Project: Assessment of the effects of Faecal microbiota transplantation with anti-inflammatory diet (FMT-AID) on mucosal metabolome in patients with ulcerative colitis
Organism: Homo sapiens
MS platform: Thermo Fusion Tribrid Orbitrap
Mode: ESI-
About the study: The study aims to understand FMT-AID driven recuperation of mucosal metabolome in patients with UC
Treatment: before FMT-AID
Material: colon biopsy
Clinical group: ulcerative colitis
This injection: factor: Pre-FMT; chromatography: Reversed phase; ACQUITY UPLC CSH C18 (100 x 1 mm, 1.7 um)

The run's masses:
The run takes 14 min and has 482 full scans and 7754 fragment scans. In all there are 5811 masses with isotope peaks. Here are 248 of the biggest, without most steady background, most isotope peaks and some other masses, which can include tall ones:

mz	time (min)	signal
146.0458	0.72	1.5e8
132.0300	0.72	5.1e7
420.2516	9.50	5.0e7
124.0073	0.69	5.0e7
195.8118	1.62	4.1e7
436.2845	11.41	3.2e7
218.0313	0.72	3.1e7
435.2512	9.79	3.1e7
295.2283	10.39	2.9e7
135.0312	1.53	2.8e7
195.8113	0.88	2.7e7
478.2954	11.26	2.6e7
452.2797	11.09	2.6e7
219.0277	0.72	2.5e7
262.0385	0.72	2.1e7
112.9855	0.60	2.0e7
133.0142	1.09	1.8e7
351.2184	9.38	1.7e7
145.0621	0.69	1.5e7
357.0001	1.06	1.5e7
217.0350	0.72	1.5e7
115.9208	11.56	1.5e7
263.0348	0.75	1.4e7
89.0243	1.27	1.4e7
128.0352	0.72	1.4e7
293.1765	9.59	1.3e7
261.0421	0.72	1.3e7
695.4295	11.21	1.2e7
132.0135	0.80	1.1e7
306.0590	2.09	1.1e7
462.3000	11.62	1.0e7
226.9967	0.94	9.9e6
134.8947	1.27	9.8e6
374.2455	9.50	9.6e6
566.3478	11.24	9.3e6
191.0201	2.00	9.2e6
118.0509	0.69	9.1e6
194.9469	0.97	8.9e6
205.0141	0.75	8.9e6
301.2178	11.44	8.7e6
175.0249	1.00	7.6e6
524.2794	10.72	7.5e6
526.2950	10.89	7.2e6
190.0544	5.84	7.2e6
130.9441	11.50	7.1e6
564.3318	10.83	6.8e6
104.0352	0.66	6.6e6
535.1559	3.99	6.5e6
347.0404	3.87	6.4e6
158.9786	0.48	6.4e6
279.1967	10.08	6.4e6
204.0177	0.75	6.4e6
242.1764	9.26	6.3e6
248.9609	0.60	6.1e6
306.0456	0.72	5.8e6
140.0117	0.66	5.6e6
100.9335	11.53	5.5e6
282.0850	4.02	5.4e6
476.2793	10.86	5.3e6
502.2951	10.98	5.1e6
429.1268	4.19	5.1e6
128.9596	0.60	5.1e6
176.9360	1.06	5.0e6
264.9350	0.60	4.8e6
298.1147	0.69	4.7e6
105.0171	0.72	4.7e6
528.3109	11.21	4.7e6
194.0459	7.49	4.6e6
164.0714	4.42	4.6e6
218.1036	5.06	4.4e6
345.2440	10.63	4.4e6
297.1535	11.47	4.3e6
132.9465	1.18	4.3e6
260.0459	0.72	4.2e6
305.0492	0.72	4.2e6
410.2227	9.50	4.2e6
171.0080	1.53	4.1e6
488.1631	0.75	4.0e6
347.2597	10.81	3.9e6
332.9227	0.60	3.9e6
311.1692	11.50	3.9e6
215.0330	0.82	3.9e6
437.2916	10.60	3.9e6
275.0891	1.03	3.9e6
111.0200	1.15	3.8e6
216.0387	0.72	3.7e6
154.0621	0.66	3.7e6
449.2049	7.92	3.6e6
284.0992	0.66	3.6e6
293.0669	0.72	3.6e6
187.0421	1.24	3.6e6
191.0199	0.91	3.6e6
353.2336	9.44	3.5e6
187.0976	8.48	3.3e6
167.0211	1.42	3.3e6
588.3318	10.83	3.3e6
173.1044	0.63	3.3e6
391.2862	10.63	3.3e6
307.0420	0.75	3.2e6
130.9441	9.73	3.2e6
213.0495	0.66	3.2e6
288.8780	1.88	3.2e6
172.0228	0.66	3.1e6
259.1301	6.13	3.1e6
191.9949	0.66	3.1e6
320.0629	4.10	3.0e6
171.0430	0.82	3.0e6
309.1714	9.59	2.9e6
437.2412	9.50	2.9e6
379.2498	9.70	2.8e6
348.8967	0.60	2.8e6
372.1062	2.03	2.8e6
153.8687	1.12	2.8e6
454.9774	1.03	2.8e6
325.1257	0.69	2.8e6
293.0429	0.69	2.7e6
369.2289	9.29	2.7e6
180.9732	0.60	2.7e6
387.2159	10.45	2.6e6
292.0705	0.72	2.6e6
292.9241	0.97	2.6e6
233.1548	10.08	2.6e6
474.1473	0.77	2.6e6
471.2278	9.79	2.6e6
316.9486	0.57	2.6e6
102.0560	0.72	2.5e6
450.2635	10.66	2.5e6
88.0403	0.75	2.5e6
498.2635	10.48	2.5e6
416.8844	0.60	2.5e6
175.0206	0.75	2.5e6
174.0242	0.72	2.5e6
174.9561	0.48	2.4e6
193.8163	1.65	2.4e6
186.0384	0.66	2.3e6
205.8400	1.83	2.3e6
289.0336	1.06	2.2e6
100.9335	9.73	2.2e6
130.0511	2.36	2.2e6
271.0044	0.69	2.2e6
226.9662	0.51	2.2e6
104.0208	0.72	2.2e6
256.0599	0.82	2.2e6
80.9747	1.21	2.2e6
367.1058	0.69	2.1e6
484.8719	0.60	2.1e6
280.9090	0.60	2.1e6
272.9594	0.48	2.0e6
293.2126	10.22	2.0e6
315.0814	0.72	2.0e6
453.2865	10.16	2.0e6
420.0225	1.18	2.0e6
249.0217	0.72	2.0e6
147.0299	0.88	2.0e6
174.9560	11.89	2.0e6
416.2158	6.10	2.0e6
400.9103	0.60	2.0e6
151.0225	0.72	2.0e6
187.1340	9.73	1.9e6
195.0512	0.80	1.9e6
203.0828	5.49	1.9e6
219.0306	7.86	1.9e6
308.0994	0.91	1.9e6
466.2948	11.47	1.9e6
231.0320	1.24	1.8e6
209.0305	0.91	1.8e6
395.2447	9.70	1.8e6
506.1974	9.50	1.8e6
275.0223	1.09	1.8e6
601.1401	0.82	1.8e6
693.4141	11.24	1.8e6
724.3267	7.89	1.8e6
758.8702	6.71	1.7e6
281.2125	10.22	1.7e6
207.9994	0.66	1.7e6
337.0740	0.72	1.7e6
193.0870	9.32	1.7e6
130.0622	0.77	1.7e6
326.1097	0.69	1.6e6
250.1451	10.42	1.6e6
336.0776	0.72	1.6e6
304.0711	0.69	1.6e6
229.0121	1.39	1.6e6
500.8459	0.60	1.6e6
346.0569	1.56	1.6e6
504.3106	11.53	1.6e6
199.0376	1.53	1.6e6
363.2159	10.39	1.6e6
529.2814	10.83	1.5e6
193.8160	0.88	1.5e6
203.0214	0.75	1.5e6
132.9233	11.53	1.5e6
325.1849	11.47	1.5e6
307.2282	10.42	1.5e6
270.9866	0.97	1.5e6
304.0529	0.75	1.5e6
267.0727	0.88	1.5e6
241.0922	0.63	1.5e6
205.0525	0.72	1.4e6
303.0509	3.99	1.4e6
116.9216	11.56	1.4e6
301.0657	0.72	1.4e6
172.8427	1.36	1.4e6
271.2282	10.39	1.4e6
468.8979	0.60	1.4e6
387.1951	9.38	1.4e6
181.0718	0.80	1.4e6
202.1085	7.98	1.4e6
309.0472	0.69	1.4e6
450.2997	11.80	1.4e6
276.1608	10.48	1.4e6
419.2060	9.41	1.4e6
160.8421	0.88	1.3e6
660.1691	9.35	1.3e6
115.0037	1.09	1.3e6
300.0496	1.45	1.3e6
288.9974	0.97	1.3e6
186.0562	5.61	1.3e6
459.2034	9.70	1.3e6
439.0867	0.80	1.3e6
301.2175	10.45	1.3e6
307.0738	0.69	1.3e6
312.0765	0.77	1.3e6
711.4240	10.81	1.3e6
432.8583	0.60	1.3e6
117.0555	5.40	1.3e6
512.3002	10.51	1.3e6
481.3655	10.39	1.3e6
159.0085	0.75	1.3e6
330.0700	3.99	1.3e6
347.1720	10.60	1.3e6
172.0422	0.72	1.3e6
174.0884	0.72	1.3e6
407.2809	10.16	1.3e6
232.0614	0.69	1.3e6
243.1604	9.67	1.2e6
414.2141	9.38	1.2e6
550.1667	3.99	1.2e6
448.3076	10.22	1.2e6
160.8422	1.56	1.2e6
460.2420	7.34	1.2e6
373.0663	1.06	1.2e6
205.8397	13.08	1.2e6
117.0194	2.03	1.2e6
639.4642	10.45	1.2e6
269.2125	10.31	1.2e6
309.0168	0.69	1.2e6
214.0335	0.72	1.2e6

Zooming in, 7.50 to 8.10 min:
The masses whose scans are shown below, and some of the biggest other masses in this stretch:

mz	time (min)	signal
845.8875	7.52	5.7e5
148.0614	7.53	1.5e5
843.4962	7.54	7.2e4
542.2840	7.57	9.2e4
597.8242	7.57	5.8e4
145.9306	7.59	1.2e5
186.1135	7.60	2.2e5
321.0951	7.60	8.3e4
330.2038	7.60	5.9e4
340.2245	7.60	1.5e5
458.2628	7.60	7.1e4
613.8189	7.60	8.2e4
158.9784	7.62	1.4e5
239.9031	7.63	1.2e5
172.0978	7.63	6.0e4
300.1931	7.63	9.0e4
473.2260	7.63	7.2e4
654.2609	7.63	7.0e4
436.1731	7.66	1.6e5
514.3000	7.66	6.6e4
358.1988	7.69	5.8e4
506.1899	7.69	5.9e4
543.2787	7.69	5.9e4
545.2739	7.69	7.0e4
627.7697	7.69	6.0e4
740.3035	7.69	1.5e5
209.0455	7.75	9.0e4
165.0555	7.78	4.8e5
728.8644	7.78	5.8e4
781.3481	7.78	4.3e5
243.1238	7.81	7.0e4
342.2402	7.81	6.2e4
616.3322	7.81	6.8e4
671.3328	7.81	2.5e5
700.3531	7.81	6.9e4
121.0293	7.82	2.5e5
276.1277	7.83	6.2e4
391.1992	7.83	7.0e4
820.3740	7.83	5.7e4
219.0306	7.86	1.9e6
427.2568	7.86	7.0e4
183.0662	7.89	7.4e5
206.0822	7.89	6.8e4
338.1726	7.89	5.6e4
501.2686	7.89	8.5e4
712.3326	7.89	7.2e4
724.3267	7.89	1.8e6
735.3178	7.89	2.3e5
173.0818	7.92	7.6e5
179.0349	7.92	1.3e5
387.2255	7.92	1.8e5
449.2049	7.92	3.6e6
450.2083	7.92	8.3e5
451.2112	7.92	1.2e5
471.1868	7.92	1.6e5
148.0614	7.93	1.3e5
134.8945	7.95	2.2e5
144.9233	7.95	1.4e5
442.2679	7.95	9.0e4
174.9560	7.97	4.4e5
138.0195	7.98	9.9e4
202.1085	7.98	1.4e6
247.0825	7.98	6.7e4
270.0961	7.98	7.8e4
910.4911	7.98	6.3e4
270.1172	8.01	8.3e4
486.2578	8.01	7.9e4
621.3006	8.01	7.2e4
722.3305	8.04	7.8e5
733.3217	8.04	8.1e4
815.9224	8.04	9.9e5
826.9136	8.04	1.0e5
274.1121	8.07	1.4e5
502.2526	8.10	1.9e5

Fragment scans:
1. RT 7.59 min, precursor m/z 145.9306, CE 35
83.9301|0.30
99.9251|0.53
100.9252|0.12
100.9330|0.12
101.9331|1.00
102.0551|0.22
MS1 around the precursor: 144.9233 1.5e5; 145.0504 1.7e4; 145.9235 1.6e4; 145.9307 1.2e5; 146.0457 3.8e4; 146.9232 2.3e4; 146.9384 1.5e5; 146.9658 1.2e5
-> Reads as inorganic or metal-containing ion.

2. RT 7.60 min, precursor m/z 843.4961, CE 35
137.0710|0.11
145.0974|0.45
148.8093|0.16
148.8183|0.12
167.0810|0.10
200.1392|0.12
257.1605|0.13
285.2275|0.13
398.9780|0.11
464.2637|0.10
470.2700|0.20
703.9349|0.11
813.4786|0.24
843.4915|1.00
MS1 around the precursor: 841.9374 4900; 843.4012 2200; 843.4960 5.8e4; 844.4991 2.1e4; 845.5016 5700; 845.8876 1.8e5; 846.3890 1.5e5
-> Mass differences fit CH2O to 813.4786. Formula: undetermined. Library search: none.

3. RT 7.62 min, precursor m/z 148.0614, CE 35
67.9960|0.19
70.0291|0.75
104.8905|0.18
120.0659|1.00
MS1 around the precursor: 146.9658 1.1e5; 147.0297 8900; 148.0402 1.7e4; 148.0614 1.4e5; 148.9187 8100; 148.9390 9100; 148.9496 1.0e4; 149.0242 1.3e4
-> Tentative composition C5H10NO4-. A better scan would help confirm this.
Annotated peaks:
  120.0659 C4H10NO3- (CO lost)
  70.0291 C3H4NO- (C2H6O3 lost)

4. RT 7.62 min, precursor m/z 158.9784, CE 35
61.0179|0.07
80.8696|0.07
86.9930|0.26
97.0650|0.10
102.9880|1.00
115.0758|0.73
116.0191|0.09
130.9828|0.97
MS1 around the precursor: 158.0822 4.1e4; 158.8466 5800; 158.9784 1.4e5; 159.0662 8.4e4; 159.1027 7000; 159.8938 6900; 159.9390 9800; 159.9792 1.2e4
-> Reads as magnesium adduct ion (MgC3H3O6-).

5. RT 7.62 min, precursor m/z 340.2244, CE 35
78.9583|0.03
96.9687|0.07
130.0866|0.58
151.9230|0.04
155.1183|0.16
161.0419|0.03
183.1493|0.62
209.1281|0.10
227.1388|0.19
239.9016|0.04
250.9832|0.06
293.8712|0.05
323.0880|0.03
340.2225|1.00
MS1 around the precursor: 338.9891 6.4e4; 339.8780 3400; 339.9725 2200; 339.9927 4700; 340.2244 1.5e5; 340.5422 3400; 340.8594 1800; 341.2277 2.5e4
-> Tentatively diprotin A, CCC(C)C(N)C(=O)N1CCCC1C(=O)NC(C(=O)O)C(C)CC or a related isomer (C17H31N3O4, [M-H]-).
Annotated peaks:
  340.2225 precursor
  227.1388 C11H19N2O3- (C6H11NO lost)
  209.1281 C11H17N2O2- (C6H13NO2 lost)
  183.1493 C10H19N2O- (C7H11NO3 lost)
  155.1183 C8H15N2O- (C9H15NO3 lost)
  130.0866 C6H12NO2-

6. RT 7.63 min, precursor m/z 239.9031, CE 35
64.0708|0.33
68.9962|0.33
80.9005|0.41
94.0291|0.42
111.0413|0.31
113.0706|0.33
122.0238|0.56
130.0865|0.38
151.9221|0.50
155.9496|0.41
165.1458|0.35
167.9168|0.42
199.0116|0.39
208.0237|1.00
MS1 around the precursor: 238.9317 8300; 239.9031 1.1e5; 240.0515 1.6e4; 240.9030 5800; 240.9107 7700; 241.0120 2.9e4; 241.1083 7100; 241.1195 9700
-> Tentative composition C6HCl3NO3-. A better scan would help confirm this. Much of the strong signal is not assigned to this ion.

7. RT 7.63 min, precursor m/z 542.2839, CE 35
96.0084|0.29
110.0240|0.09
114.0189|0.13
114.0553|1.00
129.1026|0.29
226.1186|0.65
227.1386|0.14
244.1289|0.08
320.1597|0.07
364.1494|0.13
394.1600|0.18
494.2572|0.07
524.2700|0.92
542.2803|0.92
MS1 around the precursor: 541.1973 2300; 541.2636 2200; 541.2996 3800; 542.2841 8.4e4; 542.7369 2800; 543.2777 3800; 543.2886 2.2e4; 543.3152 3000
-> C24H40N5O9-; most likely C24H41N5O9 as [M-H]-. No structure assigned. Class: Polypeptides.
Annotated peaks:
  542.2803 precursor
  524.2700 C24H38N5O8- (H2O lost)
  494.2572 C23H36N5O7- (CH4O2 lost)
  394.1600 C18H24N3O7- (C6H16N2O2 lost)
  364.1494 C17H22N3O6- (C7H18N2O3 lost)
  320.1597 C16H22N3O4-
  244.1289 C10H18N3O4-
  227.1386 C11H19N2O3-
  226.1186 C10H16N3O3-
  129.1026 C6H13N2O-
  114.0553 C5H8NO2-
  114.0189 C4H4NO3-
  110.0240 C5H4NO2-
  96.0084 C4H2NO2-

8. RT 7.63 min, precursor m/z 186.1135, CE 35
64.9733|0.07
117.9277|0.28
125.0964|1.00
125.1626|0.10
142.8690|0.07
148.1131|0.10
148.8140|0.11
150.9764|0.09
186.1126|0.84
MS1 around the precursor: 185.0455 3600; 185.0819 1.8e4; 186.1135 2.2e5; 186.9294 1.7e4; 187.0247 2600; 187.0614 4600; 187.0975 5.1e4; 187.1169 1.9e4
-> Tentative composition C9H16NO3-.
Annotated peaks:
  186.1126 precursor
  125.0964 C8H13O- (CH3NO2 lost)

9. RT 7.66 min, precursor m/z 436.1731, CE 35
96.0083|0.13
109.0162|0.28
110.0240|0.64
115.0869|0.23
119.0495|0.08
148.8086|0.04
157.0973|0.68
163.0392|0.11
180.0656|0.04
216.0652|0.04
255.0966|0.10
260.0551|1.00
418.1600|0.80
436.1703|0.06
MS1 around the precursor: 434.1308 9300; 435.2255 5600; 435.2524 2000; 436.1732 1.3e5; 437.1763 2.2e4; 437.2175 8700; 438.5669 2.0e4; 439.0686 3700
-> C20H26N3O8-; most likely C20H27N3O8 as [M-H]-. No structure assigned. Class: Polypeptides.
Possible structures for C20H27N3O8 [M-H]- (probability):
  CC(=O)NC(C(=O)NC(CC(=O)O)C(=O)NC(Cc1ccc(O)cc1)C(=O)O)C(C)C (in silico): 22%
  something else: 78%
Annotated peaks:
  436.1703 precursor
  418.1600 C20H24N3O7- (H2O lost)
  260.0551 C13H10NO5- (C7H16N2O3 lost)
  255.0966 C11H15N2O5- (C9H11NO3 lost)
  216.0652 C12H10NO3-
  180.0656 C9H10NO3-
  163.0392 C9H7O3-
  157.0973 C7H13N2O2-
  119.0495 C8H7O-
  115.0869 C5H11N2O-
  110.0240 C5H4NO2-
  109.0162 C5H3NO2-•
  96.0083 C4H2NO2-

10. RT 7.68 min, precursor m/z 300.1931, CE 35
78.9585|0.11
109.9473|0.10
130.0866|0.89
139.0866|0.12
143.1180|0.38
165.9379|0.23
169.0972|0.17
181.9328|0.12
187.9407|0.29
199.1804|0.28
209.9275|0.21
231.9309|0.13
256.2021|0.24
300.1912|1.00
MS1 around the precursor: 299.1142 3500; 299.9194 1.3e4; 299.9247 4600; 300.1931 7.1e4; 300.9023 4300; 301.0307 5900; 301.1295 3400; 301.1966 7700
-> C14H26N3O4-; most likely C14H27N3O4 as [M-H]-. No structure assigned. A better scan would help confirm this.
Possible structures for C14H27N3O4 [M-H]- (probability):
  Gly-Leu-Leu, CC(C)CC(NC(=O)C(CC(C)C)NC(=O)CN)C(=O)O: 12%
  CC(C)CC(N)C(=O)NCC(=O)NC(CC(C)C)C(=O)O: 7%
  Gly-Ile-Ile, CCC(C)C(NC(=O)C(NC(=O)CN)C(C)CC)C(=O)O: 6%
  Gly-Leu-Ile, CCC(C)C(NC(=O)C(CC(C)C)NC(=O)CN)C(=O)O: 6%
  Gly-Ile-Leu, CCC(C)C(NC(=O)CN)C(=O)NC(CC(C)C)C(=O)O: 6%
  something else: 63%
Annotated peaks:
  300.1912 precursor
  256.2021 C13H26N3O2- (CO2 lost)
  199.1804 C11H23N2O- (C3H3NO3 lost)
  169.0972 C8H13N2O2- (C6H13NO2 lost)
  143.1180 C7H15N2O- (C7H11NO3 lost)
  139.0866 C7H11N2O- (C7H15NO3 lost)
  130.0866 C6H12NO2- (C8H14N2O2 lost)

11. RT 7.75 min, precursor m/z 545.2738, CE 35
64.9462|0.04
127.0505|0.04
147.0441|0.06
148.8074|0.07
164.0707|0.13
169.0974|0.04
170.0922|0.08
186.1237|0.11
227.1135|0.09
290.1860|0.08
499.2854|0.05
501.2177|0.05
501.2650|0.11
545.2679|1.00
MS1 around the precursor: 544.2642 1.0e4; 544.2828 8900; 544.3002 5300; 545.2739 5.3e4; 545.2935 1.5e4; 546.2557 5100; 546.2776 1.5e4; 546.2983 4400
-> Formula: undetermined. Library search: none.

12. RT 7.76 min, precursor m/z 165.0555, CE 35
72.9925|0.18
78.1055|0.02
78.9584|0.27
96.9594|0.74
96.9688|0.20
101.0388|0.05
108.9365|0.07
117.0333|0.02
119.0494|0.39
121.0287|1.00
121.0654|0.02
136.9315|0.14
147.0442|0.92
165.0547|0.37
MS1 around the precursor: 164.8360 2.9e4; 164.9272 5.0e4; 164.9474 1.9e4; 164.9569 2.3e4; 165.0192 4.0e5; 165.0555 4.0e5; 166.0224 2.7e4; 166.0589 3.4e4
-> The ion is C9H9O3-. Class: Phenylpropanoic acids.
Annotated peaks:
  165.0547 precursor
  147.0442 C9H7O2- (H2O lost)
  121.0287 C7H5O2- (C2H4O lost)
  119.0494 C8H7O- (CH2O2 lost)
  101.0388 C8H5- (CH2O2 + H2O lost)
  72.9925 C2HO3- (C7H8 lost)

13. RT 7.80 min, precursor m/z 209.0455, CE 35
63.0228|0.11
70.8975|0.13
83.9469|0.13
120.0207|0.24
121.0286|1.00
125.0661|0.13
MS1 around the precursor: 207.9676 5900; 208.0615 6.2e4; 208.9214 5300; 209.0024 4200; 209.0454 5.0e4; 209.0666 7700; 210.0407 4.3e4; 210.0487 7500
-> The ion is C10H9O5-.
Annotated peaks:
  121.0286 C7H5O2- (C3H4O3 lost)
  120.0207 C7H4O2-•
  63.0228 C5H3- (C5H6O5 lost)

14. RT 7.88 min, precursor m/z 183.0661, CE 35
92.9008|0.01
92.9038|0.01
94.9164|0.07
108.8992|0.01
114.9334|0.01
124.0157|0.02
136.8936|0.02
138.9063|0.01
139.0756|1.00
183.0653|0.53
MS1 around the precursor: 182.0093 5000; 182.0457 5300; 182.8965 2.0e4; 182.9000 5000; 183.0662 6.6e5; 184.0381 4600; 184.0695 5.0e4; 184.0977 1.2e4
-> C9H11O4-; most likely C9H12O4 as [M-H]-. No structure assigned.
Possible structures for C9H12O4 [M-H]- (probability):
  bicyclo[2.2.1]heptane-2,3-dicarboxylic acid, O=C(O)C1C2CCC(C2)C1C(=O)O: 21%
  1-methylcyclohex-4-ene-1,2-dicarboxylic acid, CC1(C(=O)O)CC=CCC1C(=O)O: 3%
  something else: 76%
Annotated peaks:
  183.0653 precursor
  139.0756 C8H11O2- (CO2 lost)

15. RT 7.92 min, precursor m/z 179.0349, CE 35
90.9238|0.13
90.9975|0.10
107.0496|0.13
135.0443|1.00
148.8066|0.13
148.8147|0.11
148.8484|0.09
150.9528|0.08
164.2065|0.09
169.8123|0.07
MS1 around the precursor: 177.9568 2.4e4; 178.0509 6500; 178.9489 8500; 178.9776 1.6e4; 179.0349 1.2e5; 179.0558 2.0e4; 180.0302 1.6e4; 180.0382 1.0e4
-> C9H7O4-; most likely C9H8O4 as [M-H]-. No structure assigned.
Possible structures for C9H8O4 [M-H]- (probability):
  Caffeic acid, O=C(O)C=Cc1ccc(O)c(O)c1: 15%
  Phenylmalonic acid, O=C(O)C(C(=O)O)c1ccccc1: 7%
  O=C(O)Cc1ccc2c(c1)OCO2: 4%
  4-Hydroxyphenylpyruvate, O=C(O)C(=O)Cc1ccc(O)cc1: 3%
  something else: 71%
Annotated peaks:
  135.0443 C8H7O2- (CO2 lost)
  107.0496 C7H7O- (C2O3 lost)

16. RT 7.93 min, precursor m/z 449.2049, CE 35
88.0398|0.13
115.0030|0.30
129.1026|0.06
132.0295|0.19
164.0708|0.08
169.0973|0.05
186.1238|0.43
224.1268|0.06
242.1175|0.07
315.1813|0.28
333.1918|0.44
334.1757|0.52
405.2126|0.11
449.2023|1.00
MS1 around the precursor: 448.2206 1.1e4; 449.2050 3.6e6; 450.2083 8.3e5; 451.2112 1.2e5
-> C21H29N4O7-; most likely C21H30N4O7 as [M-H]-. No structure assigned. Class: Polypeptides.
Annotated peaks:
  449.2023 precursor
  405.2126 C20H29N4O5- (CO2 lost)
  334.1757 C17H24N3O4- (C4H5NO3 lost)
  333.1918 C17H25N4O3- (C4H4O4 lost)
  315.1813 C17H23N4O2- (C4H6O5 lost)
  242.1175 C15H16NO2-
  224.1268 C10H16N4O2-•
  186.1238 C8H16N3O2-
  169.0973 C8H13N2O2-
  164.0708 C9H10NO2-
  132.0295 C4H6NO4-
  129.1026 C6H13N2O-
  115.0030 C4H3O4-
  88.0398 C3H6NO2-

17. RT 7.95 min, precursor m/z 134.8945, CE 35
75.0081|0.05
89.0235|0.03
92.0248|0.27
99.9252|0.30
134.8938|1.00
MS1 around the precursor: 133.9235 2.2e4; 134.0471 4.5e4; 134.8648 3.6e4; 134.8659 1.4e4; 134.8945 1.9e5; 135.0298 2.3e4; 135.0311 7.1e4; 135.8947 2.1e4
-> Reads as inorganic or metal-containing ion. A better scan would help confirm this.

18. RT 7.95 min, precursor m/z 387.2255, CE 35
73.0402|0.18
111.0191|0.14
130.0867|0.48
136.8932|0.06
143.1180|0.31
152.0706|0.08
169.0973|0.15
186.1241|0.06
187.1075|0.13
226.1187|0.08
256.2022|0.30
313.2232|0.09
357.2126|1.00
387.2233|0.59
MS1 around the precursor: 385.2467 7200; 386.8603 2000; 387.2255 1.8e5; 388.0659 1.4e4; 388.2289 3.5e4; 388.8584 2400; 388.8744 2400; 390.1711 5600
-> C17H31N4O6-; most likely C17H32N4O6 as [M-H]-. No structure assigned. Class: Polypeptides.
Annotated peaks:
  387.2233 precursor
  357.2126 C16H29N4O5- (CH2O lost)
  313.2232 C15H29N4O3- (C2H2O3 lost)
  256.2022 C13H26N3O2- (C4H5NO4 lost)
  226.1187 C10H16N3O3- (C7H15NO3 lost)
  187.1075 C8H15N2O3-
  186.1241 C8H16N3O2-
  169.0973 C8H13N2O2-
  152.0706 C8H10NO2-
  143.1180 C7H15N2O-
  130.0867 C6H12NO2-
  111.0191 C4H3N2O2-
  73.0402 C2H5N2O-

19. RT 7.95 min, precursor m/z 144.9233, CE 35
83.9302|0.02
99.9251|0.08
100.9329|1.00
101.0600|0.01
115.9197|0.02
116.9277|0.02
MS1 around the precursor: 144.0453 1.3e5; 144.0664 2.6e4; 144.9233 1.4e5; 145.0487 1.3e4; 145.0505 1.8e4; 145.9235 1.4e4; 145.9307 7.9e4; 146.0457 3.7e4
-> Reads as inorganic or metal-containing ion.

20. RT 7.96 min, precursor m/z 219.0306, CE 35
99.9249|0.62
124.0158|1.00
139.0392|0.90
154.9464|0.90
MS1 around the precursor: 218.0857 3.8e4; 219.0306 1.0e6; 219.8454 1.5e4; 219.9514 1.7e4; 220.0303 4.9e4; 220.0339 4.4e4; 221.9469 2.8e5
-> Reads as inorganic or metal-containing ion. A better scan would help confirm this.

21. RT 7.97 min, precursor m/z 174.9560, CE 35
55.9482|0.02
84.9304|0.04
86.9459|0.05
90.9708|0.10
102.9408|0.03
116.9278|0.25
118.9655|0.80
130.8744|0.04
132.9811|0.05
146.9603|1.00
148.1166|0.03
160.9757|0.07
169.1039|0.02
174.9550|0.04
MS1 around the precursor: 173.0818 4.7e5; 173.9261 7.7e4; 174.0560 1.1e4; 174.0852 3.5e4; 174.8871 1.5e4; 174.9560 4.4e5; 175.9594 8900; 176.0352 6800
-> Reads as calcium adduct ion (CaC3H3O6-).

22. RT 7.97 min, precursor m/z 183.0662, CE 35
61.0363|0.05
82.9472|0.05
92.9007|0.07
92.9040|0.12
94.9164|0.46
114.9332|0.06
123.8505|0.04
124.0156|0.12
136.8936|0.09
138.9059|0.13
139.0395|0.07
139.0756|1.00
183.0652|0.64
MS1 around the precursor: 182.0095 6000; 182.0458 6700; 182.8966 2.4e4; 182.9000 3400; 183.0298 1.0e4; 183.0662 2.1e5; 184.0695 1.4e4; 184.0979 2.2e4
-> Tentative composition C9H11O4-.
Possible structures for C9H12O4 [M-H]- (probability):
  bicyclo[2.2.1]heptane-2,3-dicarboxylic acid, O=C(O)C1C2CCC(C2)C1C(=O)O: 14%
  something else: 86%
Annotated peaks:
  183.0652 precursor
  139.0756 C8H11O2- (CO2 lost)
  139.0395 C7H7O3- (C2H4O lost)
  124.0156 C6H4O3-•

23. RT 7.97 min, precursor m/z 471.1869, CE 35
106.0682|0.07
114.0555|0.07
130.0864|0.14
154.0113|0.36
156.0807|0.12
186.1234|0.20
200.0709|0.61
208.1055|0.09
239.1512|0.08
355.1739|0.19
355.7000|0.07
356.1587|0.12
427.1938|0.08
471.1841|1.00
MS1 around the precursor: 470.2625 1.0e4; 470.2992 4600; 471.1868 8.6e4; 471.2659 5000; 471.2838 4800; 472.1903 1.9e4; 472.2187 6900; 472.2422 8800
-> Elutes with scan 16, and together they fit one molecule, C21H30N4O7, as [M-H]- there and [M+Na-2H]- here. The ion is then C21H28N4NaO7-.
Annotated peaks:
  471.1841 precursor
  427.1938 C20H28N4NaO5- (CO2 lost)
  239.1512 C14H20N2Na-
  208.1055 C8H15N3NaO2-
  200.0709 C12H10NO2-
  186.1234 C8H16N3O2-
  156.0807 C11H10N-
  154.0113 C4H5NNaO4-
  130.0864 C6H12NO2-
  114.0555 C5H8NO2-

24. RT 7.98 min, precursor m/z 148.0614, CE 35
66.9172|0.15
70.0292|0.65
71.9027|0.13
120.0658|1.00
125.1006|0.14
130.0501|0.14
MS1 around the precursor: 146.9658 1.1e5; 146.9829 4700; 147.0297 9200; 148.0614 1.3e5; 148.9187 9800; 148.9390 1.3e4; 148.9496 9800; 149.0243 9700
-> Tentative composition C5H10NO4-.
Annotated peaks:
  130.0501 C5H8NO3- (H2O lost)
  120.0658 C4H10NO3- (CO lost)
  70.0292 C3H4NO- (C2H6O3 lost)

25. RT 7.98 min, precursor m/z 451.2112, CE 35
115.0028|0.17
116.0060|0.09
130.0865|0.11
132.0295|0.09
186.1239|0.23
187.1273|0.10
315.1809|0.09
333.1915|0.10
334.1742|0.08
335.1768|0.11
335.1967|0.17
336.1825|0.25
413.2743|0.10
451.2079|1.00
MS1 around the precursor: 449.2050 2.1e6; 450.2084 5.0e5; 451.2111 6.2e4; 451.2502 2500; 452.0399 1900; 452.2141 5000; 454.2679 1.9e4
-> Tentative composition C21H29N4O7-. What was isolated is the M+2 isotope of that ion.

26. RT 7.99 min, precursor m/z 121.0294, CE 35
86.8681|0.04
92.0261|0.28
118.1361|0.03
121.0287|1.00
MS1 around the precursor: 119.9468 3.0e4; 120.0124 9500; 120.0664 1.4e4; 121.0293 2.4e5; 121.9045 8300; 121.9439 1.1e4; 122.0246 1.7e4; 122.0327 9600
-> Tentative composition C7H5O2-.
Annotated peaks:
  121.0287 precursor
  92.0261 C6H4O-•

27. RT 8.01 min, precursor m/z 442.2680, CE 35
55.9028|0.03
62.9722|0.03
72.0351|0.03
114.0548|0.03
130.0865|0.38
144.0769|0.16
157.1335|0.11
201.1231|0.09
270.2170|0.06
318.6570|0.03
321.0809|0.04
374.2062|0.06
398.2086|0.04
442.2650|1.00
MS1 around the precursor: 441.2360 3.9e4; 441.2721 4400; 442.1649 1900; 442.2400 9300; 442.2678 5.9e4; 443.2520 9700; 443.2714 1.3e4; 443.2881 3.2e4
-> Tentative composition C20H36N5O6-.
Annotated peaks:
  442.2650 precursor
  270.2170 C14H28N3O2- (C6H8N2O4 lost)
  201.1231 C9H17N2O3-
  157.1335 C8H17N2O-
  144.0769 C5H10N3O2-
  130.0865 C6H12NO2-
  114.0548 C5H8NO2-

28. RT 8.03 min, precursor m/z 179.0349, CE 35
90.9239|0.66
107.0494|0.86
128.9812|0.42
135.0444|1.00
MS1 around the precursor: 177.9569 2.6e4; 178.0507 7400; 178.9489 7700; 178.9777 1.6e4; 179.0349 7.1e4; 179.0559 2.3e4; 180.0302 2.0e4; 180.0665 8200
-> C9H7O4-; most likely C9H8O4 as [M-H]-. No structure assigned.
Possible structures for C9H8O4 [M-H]- (probability):
  4-Hydroxyphenylpyruvate, O=C(O)C(=O)Cc1ccc(O)cc1: 6%
  Cc1c(O)c(O)cc2c1C(=O)OC2 (in silico): 5%
  Cc1c(O)cc(O)c2c1COC2=O: 3%
  something else: 86%
Annotated peaks:
  135.0444 C8H7O2- (CO2 lost)
  107.0494 C7H7O- (C2O3 lost)

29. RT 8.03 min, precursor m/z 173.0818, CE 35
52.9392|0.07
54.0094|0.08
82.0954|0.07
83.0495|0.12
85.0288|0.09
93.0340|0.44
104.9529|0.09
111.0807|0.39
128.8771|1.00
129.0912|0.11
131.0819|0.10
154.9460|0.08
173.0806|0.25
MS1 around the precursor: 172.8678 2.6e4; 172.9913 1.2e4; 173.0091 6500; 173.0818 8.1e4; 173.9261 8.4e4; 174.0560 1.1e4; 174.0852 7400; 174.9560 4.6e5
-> The ion is C8H13O4-. The spectrum may be mixed.
Annotated peaks:
  173.0806 precursor
  129.0912 C7H13O2- (CO2 lost)
  111.0807 C7H11O- (CH2O3 lost)
  93.0340 C6H5O-
  85.0288 C4H5O2- (C4H8O2 lost)
  83.0495 C5H7O- (C3H6O3 lost)

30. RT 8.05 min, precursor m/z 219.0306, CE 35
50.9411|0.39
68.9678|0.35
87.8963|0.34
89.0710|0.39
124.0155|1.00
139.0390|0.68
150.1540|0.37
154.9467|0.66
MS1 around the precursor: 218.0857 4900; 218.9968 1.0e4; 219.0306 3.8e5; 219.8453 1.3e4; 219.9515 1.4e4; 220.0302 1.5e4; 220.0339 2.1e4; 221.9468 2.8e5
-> Tentative composition C11H7O5-. Much of the strong signal is not assigned to this ion.

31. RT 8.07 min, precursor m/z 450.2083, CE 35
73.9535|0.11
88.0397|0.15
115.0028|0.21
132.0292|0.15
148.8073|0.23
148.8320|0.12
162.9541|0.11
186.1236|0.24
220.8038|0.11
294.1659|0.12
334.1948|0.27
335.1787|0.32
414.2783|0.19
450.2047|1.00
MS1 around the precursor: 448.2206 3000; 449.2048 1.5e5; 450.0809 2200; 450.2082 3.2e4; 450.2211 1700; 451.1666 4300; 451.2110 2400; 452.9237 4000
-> The ion is C21H29N4O7-. What was isolated is the M+1 isotope of that ion.

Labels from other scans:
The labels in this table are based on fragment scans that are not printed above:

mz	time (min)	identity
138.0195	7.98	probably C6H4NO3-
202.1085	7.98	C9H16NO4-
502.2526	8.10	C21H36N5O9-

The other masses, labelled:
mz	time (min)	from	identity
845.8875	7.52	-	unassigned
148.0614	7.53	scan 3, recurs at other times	tentatively C5H10NO4- (perhaps background, or a peak's tail)
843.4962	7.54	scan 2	unassigned
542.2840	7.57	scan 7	probably C24H41N5O9 [M-H]-
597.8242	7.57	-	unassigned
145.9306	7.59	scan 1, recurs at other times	probably an inorganic or metal-containing ion (perhaps background, or a peak's tail)
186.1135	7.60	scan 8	tentatively C9H16NO3-
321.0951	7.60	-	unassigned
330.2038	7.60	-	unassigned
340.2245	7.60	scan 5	tentatively diprotin A or an isomer, C17H31N3O4 [M-H]-
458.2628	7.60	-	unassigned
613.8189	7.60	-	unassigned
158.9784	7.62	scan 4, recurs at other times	probably a magnesium adduct ion (perhaps background, or a peak's tail)
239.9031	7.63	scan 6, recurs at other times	tentatively C6HCl3NO3- (the spectrum may be mixed) (perhaps background, or a peak's tail)
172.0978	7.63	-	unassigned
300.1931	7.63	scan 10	probably C14H27N3O4 [M-H]-
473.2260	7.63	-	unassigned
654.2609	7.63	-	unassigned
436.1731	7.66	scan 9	probably C20H27N3O8 [M-H]-
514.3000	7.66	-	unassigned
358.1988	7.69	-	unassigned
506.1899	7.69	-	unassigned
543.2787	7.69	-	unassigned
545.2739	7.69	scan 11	unassigned
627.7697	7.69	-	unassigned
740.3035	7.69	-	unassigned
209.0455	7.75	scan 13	C10H9O5-
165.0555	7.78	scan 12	C9H9O3-
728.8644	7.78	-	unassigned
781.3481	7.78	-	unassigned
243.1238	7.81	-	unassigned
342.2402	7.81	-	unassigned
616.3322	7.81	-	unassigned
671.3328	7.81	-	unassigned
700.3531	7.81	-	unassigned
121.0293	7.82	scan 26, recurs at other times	tentatively C7H5O2- (perhaps background, or a peak's tail)
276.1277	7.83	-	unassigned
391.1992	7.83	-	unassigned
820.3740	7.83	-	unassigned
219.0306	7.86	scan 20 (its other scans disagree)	probably an inorganic or metal-containing ion
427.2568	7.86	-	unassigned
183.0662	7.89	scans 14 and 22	probably C9H12O4 [M-H]-
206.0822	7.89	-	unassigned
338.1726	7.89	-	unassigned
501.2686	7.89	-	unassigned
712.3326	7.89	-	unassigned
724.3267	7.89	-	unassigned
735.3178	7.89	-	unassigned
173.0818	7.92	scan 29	C8H13O4- (the spectrum may be mixed)
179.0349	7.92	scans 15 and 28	probably C9H8O4 [M-H]-
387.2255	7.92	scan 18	probably C17H32N4O6 [M-H]-
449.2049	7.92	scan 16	probably C21H30N4O7 [M-H]-
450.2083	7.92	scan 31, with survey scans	probably an isotope peak of 449.2049
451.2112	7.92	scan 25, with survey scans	probably an isotope peak of 449.2049
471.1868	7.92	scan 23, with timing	probably [M+Na-2H]- of the molecule that gives 449.2049 (C21H30N4O7)
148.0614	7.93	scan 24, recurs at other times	tentatively C5H10NO4- (perhaps background, or a peak's tail)
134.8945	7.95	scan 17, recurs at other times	probably an inorganic or metal-containing ion (perhaps background, or a peak's tail)
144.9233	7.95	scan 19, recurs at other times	probably an inorganic or metal-containing ion (perhaps background, or a peak's tail)
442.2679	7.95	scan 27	tentatively C20H36N5O6-
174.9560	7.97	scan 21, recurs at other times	probably a calcium adduct ion (perhaps background, or a peak's tail)
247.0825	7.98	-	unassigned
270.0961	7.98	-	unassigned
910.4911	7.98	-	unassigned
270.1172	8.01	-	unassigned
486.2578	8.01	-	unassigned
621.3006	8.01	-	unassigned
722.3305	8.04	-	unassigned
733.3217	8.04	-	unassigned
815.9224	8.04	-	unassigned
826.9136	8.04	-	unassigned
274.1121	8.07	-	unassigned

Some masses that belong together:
- At 7.92 min, 2 masses probably come from one molecule, C21H30N4O7: 449.2049 [M-H]- and 471.1868 [M+Na-2H]-.